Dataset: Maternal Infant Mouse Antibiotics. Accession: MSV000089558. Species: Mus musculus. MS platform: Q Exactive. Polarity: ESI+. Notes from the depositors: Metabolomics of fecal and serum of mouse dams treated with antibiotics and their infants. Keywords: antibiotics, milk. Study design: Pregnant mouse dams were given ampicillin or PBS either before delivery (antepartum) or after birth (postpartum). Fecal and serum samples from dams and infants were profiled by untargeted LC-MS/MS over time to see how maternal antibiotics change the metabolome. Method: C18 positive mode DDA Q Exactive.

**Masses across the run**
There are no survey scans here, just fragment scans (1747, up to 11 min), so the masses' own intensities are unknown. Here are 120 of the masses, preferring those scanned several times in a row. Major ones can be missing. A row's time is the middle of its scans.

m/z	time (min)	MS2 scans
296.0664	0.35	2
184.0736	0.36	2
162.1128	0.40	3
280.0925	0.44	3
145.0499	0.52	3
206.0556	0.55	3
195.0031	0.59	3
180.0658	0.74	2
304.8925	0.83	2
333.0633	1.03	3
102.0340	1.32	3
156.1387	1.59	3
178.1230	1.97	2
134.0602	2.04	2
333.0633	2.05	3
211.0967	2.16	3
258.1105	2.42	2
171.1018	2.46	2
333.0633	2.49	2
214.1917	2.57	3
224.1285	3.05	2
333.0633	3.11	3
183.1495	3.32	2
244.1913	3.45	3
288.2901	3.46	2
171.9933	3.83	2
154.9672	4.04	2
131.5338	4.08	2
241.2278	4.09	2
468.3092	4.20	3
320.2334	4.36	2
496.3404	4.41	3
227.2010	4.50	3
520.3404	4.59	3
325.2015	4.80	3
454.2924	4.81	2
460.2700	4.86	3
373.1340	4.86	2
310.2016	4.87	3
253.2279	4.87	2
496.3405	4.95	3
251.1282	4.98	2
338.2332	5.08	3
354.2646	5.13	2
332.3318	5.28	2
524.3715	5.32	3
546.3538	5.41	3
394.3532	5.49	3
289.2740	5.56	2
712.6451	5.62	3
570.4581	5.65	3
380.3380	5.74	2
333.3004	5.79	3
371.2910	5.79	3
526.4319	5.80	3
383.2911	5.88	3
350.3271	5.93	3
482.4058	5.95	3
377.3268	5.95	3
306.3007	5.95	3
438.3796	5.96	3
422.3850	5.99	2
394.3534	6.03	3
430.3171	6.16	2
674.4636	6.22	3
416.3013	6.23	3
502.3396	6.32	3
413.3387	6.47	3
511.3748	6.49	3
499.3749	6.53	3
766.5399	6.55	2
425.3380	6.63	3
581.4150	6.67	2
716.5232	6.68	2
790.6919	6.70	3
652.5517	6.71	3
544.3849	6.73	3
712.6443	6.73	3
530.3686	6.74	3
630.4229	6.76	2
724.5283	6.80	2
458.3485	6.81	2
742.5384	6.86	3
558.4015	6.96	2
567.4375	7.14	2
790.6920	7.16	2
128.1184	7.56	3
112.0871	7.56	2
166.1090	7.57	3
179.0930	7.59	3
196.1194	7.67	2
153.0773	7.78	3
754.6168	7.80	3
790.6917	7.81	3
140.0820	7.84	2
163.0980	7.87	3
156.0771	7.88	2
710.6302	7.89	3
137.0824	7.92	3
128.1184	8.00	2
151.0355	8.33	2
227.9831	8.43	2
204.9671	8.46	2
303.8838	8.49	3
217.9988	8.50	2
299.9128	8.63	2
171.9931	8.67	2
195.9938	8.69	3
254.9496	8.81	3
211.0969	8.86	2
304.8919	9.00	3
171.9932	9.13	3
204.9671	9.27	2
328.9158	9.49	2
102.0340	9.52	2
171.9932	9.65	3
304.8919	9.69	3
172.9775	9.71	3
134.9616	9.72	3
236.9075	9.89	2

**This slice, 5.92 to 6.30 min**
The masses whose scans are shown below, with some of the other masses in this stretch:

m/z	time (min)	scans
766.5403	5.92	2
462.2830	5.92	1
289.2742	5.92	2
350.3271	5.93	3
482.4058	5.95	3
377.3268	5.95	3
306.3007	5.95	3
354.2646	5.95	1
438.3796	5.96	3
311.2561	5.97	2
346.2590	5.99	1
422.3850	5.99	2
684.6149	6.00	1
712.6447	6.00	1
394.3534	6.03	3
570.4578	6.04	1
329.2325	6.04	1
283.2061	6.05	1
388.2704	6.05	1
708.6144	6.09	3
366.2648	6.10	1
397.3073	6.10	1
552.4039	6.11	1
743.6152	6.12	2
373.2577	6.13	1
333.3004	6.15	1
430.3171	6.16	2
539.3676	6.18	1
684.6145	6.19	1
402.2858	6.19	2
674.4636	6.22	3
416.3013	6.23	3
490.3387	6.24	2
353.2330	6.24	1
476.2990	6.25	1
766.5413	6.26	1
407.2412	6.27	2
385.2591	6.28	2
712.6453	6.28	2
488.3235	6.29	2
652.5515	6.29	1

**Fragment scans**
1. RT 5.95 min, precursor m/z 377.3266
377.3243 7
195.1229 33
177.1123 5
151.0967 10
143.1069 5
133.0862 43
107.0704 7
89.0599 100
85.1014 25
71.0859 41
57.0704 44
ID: [M+H]+ of C21H44O5; a weak lead is 2-[2-[2-(2-tridecoxyethoxy)ethoxy]ethoxy]ethanol, CCCCCCCCCCCCCOCCOCCOCCOCCO or something close to it.
Annotated peaks: 377.3243 C21H45O5+ precursor; 195.1229 C8H19O5+; 151.0967 C6H15O4+; 143.1069 C8H15O2+; 107.0704 C4H11O3+; 85.1014 C6H13+; 71.0859 C5H11+; 57.0704 C4H9+

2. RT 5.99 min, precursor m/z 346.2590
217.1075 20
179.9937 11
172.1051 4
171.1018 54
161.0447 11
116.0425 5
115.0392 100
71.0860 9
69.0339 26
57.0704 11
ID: C18H36NO5+; most likely C18H32O5 as [M+NH4]+. No structure assigned.
Annotated peaks: 217.1075 C10H17O5+; 171.1018 C9H15O3+; 161.0447 C6H9O5+; 115.0392 C5H7O3+; 71.0860 C5H11+; 69.0339 C4H5O+; 57.0704 C4H9+

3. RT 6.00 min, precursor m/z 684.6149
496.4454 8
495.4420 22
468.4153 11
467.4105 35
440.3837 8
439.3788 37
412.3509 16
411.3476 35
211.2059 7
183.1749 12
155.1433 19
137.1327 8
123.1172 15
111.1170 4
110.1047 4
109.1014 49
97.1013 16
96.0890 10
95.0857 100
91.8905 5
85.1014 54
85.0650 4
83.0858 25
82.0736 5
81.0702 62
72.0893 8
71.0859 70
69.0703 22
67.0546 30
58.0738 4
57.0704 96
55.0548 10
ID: [M+NH4]+ of TG 38:0, C41H78O6 (rule-based lipid annotation).
Annotated peaks: 495.4420 C31H59O4+; 467.4105 C29H55O4+; 439.3788 C27H51O4+; 411.3476 C25H47O4+; 211.2059 C14H27O+; 183.1749 C12H23O+; 155.1433 C10H19O+; 137.1327 C10H17+; 123.1172 C9H15+; 111.1170 C8H15+; 109.1014 C8H13+; 97.1013 C7H13+; 95.0857 C7H11+; 85.1014 C6H13+; 85.0650 C5H9O+; 83.0858 C6H11+; 81.0702 C6H9+; 71.0859 C5H11+; 69.0703 C5H9+; 67.0546 C5H7+; 57.0704 C4H9+; 55.0548 C4H7+

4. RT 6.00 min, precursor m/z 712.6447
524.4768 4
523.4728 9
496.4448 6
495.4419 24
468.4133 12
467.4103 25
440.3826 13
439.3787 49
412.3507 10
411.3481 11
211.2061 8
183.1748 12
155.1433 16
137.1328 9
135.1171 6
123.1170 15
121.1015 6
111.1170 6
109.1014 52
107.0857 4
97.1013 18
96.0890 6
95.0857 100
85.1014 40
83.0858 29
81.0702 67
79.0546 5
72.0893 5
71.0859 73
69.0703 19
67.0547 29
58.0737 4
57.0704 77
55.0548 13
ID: Level 3: TG 40:0 | C43H82O6 | [M+NH4]+.
Annotated peaks: 523.4728 C33H63O4+; 495.4419 C31H59O4+; 467.4103 C29H55O4+; 439.3787 C27H51O4+; 411.3481 C25H47O4+; 211.2061 C14H27O+; 183.1748 C12H23O+; 155.1433 C10H19O+; 137.1328 C10H17+; 135.1171 C10H15+; 123.1170 C9H15+; 121.1015 C9H13+; 111.1170 C8H15+; 109.1014 C8H13+; 107.0857 C8H11+; 97.1013 C7H13+; 95.0857 C7H11+; 85.1014 C6H13+; 83.0858 C6H11+; 81.0702 C6H9+; 79.0546 C6H7+; 71.0859 C5H11+; 69.0703 C5H9+; 67.0547 C5H7+; 57.0704 C4H9+; 55.0548 C4H7+

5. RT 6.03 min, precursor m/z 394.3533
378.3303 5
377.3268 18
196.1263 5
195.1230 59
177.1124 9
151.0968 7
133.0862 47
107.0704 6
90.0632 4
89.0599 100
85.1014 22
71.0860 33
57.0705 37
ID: Comes out with scan 1, and the two masses fit one molecule, C21H44O5, as [M+H]+ there and [M+NH4]+ here. The ion is then C21H48NO5+.
Annotated peaks: 377.3268 C21H45O5+; 195.1230 C8H19O5+; 151.0968 C6H15O4+; 107.0704 C4H11O3+; 85.1014 C6H13+; 71.0860 C5H11+; 57.0705 C4H9+

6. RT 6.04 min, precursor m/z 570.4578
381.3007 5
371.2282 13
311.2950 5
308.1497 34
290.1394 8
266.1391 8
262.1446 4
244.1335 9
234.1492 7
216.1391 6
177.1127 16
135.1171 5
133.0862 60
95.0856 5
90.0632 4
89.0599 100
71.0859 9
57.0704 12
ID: C29H64NO9+; most likely C29H60O9 as [M+NH4]+. No structure assigned.
Annotated peaks: 371.2282 C16H35O9+; 311.2950 C20H39O2+; 234.1492 C14H20NO2+; 216.1391 C14H18NO+; 177.1127 C8H17O4+; 135.1171 C10H15+; 133.0862 C6H13O3+; 95.0856 C7H11+; 89.0599 C4H9O2+; 71.0859 C5H11+; 57.0704 C4H9+
Ranked candidates for C29H60O9 [M+NH4]+: 11% CCCCCCCCCCCCCOCCOCCOCCOCCOCCOCCOCCOCCO; 8% CCCCCCCCCCCC(C)OCCOCCOCCOCCOCCOCCOCCOCCO; 81% other

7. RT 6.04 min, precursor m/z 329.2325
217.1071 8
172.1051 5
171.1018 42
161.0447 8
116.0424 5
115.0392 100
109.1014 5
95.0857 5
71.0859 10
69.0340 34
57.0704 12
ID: Elutes with scan 2, and the two masses fit one molecule, C18H32O5, as [M+NH4]+ there and [M+H]+ here. The ion is then C18H33O5+.
Annotated peaks: 217.1071 C10H17O5+; 171.1018 C9H15O3+; 161.0447 C6H9O5+; 115.0392 C5H7O3+; 109.1014 C8H13+; 95.0857 C7H11+; 71.0859 C5H11+; 69.0340 C4H5O+; 57.0704 C4H9+

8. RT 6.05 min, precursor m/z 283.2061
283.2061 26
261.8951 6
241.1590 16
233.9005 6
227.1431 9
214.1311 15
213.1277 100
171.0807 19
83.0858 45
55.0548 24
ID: The ion is C20H27O+.
Annotated peaks: 283.2061 C20H27O+ precursor; 241.1590 C17H21O+; 227.1431 C16H19O+; 213.1277 C15H17O+; 171.0807 C12H11O+; 83.0858 C6H11+; 55.0548 C4H7+
Ranked candidates for C20H26O [M+H]+: 8% CC(C)=CCCc1c(C)ccc2cc(C(C)C)c(O)cc12; 7% 5,5,9-trimethyl-3-propan-2-yl-7,8-dihydro-6H-anthracen-2-ol, Cc1c2c(cc3cc(C(C)C)c(O)cc13)C(C)(C)CCC2; 85% other

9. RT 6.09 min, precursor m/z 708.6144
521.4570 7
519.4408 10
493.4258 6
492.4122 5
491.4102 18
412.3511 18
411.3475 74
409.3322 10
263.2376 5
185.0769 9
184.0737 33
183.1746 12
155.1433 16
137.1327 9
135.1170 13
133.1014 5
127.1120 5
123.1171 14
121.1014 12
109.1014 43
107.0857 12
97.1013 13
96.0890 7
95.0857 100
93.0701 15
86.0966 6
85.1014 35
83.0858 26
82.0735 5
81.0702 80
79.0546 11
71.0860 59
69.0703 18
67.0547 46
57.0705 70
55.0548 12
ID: triacylglycerol; TG 40:2; C43H78O6; [M+NH4]+.
Annotated peaks: 521.4570 C33H61O4+; 519.4408 C33H59O4+; 493.4258 C31H57O4+; 491.4102 C31H55O4+; 411.3475 C25H47O4+; 409.3322 C25H45O4+; 263.2376 C18H31O+; 183.1746 C12H23O+; 155.1433 C10H19O+; 137.1327 C10H17+; 135.1170 C10H15+; 133.1014 C10H13+; 127.1120 C8H15O+; 123.1171 C9H15+; 121.1014 C9H13+; 109.1014 C8H13+; 107.0857 C8H11+; 97.1013 C7H13+; 95.0857 C7H11+; 93.0701 C7H9+; 85.1014 C6H13+; 83.0858 C6H11+; 81.0702 C6H9+; 79.0546 C6H7+; 71.0860 C5H11+; 69.0703 C5H9+; 67.0547 C5H7+; 57.0705 C4H9+; 55.0548 C4H7+

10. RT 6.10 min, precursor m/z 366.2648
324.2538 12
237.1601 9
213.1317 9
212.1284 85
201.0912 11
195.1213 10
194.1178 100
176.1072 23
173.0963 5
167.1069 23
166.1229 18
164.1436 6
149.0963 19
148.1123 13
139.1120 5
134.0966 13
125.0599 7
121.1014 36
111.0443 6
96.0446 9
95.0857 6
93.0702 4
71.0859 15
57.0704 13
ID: The ion is C21H36NO4+.
Annotated peaks: 324.2538 C19H34NO3+; 212.1284 C11H18NO3+; 201.0912 C13H13O2+; 194.1178 C11H16NO2+; 176.1072 C11H14NO+; 173.0963 C12H13O+; 167.1069 C10H15O2+; 166.1229 C10H16NO+; 164.1436 C11H18N+; 149.0963 C10H13O+; 148.1123 C10H14N+; 139.1120 C9H15O+; 134.0966 C9H12N+; 125.0599 C7H9O2+; 121.1014 C9H13+; 111.0443 C6H7O2+; 96.0446 C5H6NO+; 95.0857 C7H11+; 93.0702 C7H9+; 71.0859 C5H11+; 57.0704 C4H9+

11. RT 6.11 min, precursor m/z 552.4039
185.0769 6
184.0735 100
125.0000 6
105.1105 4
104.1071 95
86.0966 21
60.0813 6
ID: LPC 20:0, C28H58NO7P, [M+H]+; lysophosphatidylcholine by its class-specific fragments. Branching and the place of the chain on the backbone are not determined.
Annotated peaks: 184.0735 C5H15NO4P+; 125.0000 C2H6O4P+; 104.1071 C5H14NO+; 86.0966 C5H12N+; 60.0813 C3H10N+

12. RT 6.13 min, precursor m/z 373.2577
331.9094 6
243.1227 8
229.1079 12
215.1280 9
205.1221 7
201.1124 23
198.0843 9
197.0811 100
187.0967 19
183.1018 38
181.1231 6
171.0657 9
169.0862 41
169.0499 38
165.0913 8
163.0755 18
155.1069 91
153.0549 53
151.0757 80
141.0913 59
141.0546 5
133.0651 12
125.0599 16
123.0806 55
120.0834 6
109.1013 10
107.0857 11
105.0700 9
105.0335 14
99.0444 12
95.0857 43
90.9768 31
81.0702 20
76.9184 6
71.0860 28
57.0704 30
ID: C20H37O6+; most likely C20H36O6 as [M+H]+. No structure assigned.
Annotated peaks: 243.1227 C12H19O5+; 229.1079 C11H17O5+; 215.1280 C11H19O4+; 205.1221 C13H17O2+; 201.1124 C10H17O4+; 197.0811 C10H13O4+; 187.0967 C9H15O4+; 183.1018 C10H15O3+; 181.1231 C11H17O2+; 171.0657 C8H11O4+; 169.0862 C9H13O3+; 169.0499 C8H9O4+; 165.0913 C10H13O2+; 163.0755 C10H11O2+; 155.1069 C9H15O2+; 153.0549 C8H9O3+; 151.0757 C9H11O2+; 141.0913 C8H13O2+; 141.0546 C7H9O3+; 133.0651 C9H9O+; 125.0599 C7H9O2+; 123.0806 C8H11O+; 109.1013 C8H13+; 107.0857 C8H11+; 105.0700 C8H9+; 105.0335 C7H5O+; 99.0444 C5H7O2+; 95.0857 C7H11+; 81.0702 C6H9+; 71.0860 C5H11+; 57.0704 C4H9+

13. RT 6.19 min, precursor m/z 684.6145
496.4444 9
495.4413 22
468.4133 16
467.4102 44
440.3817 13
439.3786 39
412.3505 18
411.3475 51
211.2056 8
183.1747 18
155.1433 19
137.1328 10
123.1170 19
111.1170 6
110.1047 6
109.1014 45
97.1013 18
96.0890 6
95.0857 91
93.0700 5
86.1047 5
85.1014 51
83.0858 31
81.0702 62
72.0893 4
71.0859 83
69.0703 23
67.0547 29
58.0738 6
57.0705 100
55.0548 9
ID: triacylglycerol; TG 38:0; C41H78O6; [M+NH4]+.
Annotated peaks: 495.4413 C31H59O4+; 467.4102 C29H55O4+; 439.3786 C27H51O4+; 411.3475 C25H47O4+; 211.2056 C14H27O+; 183.1747 C12H23O+; 155.1433 C10H19O+; 137.1328 C10H17+; 123.1170 C9H15+; 111.1170 C8H15+; 109.1014 C8H13+; 97.1013 C7H13+; 95.0857 C7H11+; 93.0700 C7H9+; 85.1014 C6H13+; 83.0858 C6H11+; 81.0702 C6H9+; 71.0859 C5H11+; 69.0703 C5H9+; 67.0547 C5H7+; 57.0705 C4H9+; 55.0548 C4H7+

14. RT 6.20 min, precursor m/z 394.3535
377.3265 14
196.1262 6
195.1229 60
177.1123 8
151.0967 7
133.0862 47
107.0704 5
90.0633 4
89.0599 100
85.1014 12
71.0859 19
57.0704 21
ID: This mass peaks at the same time as that of scan 1, and the two masses fit one molecule, C21H44O5, as [M+H]+ there and [M+NH4]+ here. That would make the ion C21H48NO5+.
Annotated peaks: 377.3265 C21H45O5+; 195.1229 C8H19O5+; 151.0967 C6H15O4+; 107.0704 C4H11O3+; 85.1014 C6H13+; 71.0859 C5H11+; 57.0704 C4H9+

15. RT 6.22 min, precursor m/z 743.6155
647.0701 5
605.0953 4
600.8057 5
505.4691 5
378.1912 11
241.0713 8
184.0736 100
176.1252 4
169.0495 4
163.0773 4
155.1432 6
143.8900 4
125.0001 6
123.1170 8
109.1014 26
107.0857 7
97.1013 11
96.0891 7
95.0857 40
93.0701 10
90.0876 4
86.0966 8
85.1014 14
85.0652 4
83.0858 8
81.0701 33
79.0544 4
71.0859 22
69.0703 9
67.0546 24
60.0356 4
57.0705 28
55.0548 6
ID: By mass alone: 155.1432 C10H19O+, 123.1170 C9H15+, 109.1014 C8H13+, 107.0857 C8H11+, 97.1013 C7H13+, 95.0857 C7H11+, 93.0701 C7H9+, 86.0966 C5H12N+, 85.1014 C6H13+, 83.0858 C6H11+, 81.0701 C6H9+, 71.0859 C5H11+, 69.0703 C5H9+, 67.0546 C5H7+, 57.0705 C4H9+, 55.0548 C4H7+. Formula: undetermined. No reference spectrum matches.

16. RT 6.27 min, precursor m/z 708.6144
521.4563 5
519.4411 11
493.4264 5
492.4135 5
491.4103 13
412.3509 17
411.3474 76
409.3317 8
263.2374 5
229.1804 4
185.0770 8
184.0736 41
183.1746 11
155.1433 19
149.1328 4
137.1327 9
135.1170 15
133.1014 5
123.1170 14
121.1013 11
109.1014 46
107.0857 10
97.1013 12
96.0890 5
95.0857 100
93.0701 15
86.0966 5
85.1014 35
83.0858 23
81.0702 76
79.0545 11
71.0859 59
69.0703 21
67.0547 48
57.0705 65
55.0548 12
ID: Level 3: TG 40:2 | C43H78O6 | [M+NH4]+.
Annotated peaks: 521.4563 C33H61O4+; 519.4411 C33H59O4+; 493.4264 C31H57O4+; 491.4103 C31H55O4+; 411.3474 C25H47O4+; 409.3317 C25H45O4+; 263.2374 C18H31O+; 229.1804 C13H25O3+; 183.1746 C12H23O+; 155.1433 C10H19O+; 149.1328 C11H17+; 137.1327 C10H17+; 135.1170 C10H15+; 133.1014 C10H13+; 123.1170 C9H15+; 121.1013 C9H13+; 109.1014 C8H13+; 107.0857 C8H11+; 97.1013 C7H13+; 95.0857 C7H11+; 93.0701 C7H9+; 85.1014 C6H13+; 83.0858 C6H11+; 81.0702 C6H9+; 79.0545 C6H7+; 71.0859 C5H11+; 69.0703 C5H9+; 67.0547 C5H7+; 57.0705 C4H9+; 55.0548 C4H7+

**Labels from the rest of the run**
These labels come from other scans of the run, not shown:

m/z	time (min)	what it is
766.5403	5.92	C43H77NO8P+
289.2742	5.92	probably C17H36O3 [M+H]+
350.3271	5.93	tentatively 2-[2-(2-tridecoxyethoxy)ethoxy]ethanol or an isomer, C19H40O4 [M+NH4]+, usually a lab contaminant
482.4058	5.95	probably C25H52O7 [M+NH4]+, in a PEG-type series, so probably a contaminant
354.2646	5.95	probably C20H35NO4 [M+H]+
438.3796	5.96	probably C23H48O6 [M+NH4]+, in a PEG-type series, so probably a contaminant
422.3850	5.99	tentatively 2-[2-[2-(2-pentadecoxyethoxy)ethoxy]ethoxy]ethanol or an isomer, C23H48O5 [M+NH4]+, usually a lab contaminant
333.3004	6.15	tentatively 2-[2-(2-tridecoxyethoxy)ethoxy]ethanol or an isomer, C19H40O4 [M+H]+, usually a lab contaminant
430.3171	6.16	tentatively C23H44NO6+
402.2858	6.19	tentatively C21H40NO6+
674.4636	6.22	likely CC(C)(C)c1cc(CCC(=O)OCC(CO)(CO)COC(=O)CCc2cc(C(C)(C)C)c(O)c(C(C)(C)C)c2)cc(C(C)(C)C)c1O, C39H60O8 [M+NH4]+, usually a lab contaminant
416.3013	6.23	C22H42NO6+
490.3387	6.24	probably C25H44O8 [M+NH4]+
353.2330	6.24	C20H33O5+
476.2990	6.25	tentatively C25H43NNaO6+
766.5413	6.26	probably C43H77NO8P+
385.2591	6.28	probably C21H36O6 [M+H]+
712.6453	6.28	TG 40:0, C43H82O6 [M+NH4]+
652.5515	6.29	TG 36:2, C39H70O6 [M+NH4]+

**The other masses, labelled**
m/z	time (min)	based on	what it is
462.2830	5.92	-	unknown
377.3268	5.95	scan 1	tentatively 2-[2-[2-(2-tridecoxyethoxy)ethoxy]ethoxy]ethanol or an isomer, C21H44O5 [M+H]+, usually a lab contaminant
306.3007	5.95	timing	probably [M+NH4]+ of the molecule that gives 289.2742 (C17H36O3)
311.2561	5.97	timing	probably [M+Na]+ of the molecule that gives 289.2742 (C17H36O3)
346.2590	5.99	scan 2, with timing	probably [M+NH4]+ of the molecule that gives 329.2325 (C18H32O5)
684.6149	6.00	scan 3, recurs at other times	TG 38:0, C41H78O6 [M+NH4]+ (perhaps background, or a peak's tail)
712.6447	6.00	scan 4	TG 40:0, C43H82O6 [M+NH4]+
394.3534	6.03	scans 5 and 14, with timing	probably [M+NH4]+ of the molecule that gives 377.3268 (C21H44O5), usually a lab contaminant
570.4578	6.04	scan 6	probably C29H60O9 [M+NH4]+, in a PEG-type series, so probably a contaminant
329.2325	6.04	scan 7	probably C18H32O5 [M+H]+
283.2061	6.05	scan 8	C20H27O+
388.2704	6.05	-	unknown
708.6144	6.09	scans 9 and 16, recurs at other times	TG 40:2, C43H78O6 [M+NH4]+ (perhaps background, or a peak's tail)
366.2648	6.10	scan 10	C21H36NO4+
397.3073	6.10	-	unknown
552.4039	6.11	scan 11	LPC 20:0, C28H58NO7P [M+H]+
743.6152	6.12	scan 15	unknown
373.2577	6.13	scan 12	probably C20H36O6 [M+H]+
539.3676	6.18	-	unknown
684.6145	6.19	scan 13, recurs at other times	TG 38:0, C41H78O6 [M+NH4]+ (perhaps background, or a peak's tail)
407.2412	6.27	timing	probably [M+Na]+ of the molecule that gives 385.2591 (C21H36O6)
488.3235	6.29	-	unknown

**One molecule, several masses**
- At 5.92 min, 3 masses probably come from one molecule, C17H36O3: 289.2742 [M+H]+, 311.2561 [M+Na]+ and 306.3007 [M+NH4]+.
- At 5.95 min, 2 masses probably come from one molecule, tentatively 2-[2-[2-(2-tridecoxyethoxy)ethoxy]ethoxy]ethanol or an isomer (C21H44O5), usually a lab contaminant: 377.3268 [M+H]+ and 394.3534 [M+NH4]+.
- At 6.04 min, 2 masses probably come from one molecule, C18H32O5: 329.2325 [M+H]+ and 346.2590 [M+NH4]+.
- At 6.28 min, 2 masses probably come from one molecule, C21H36O6: 385.2591 [M+H]+ and 407.2412 [M+Na]+.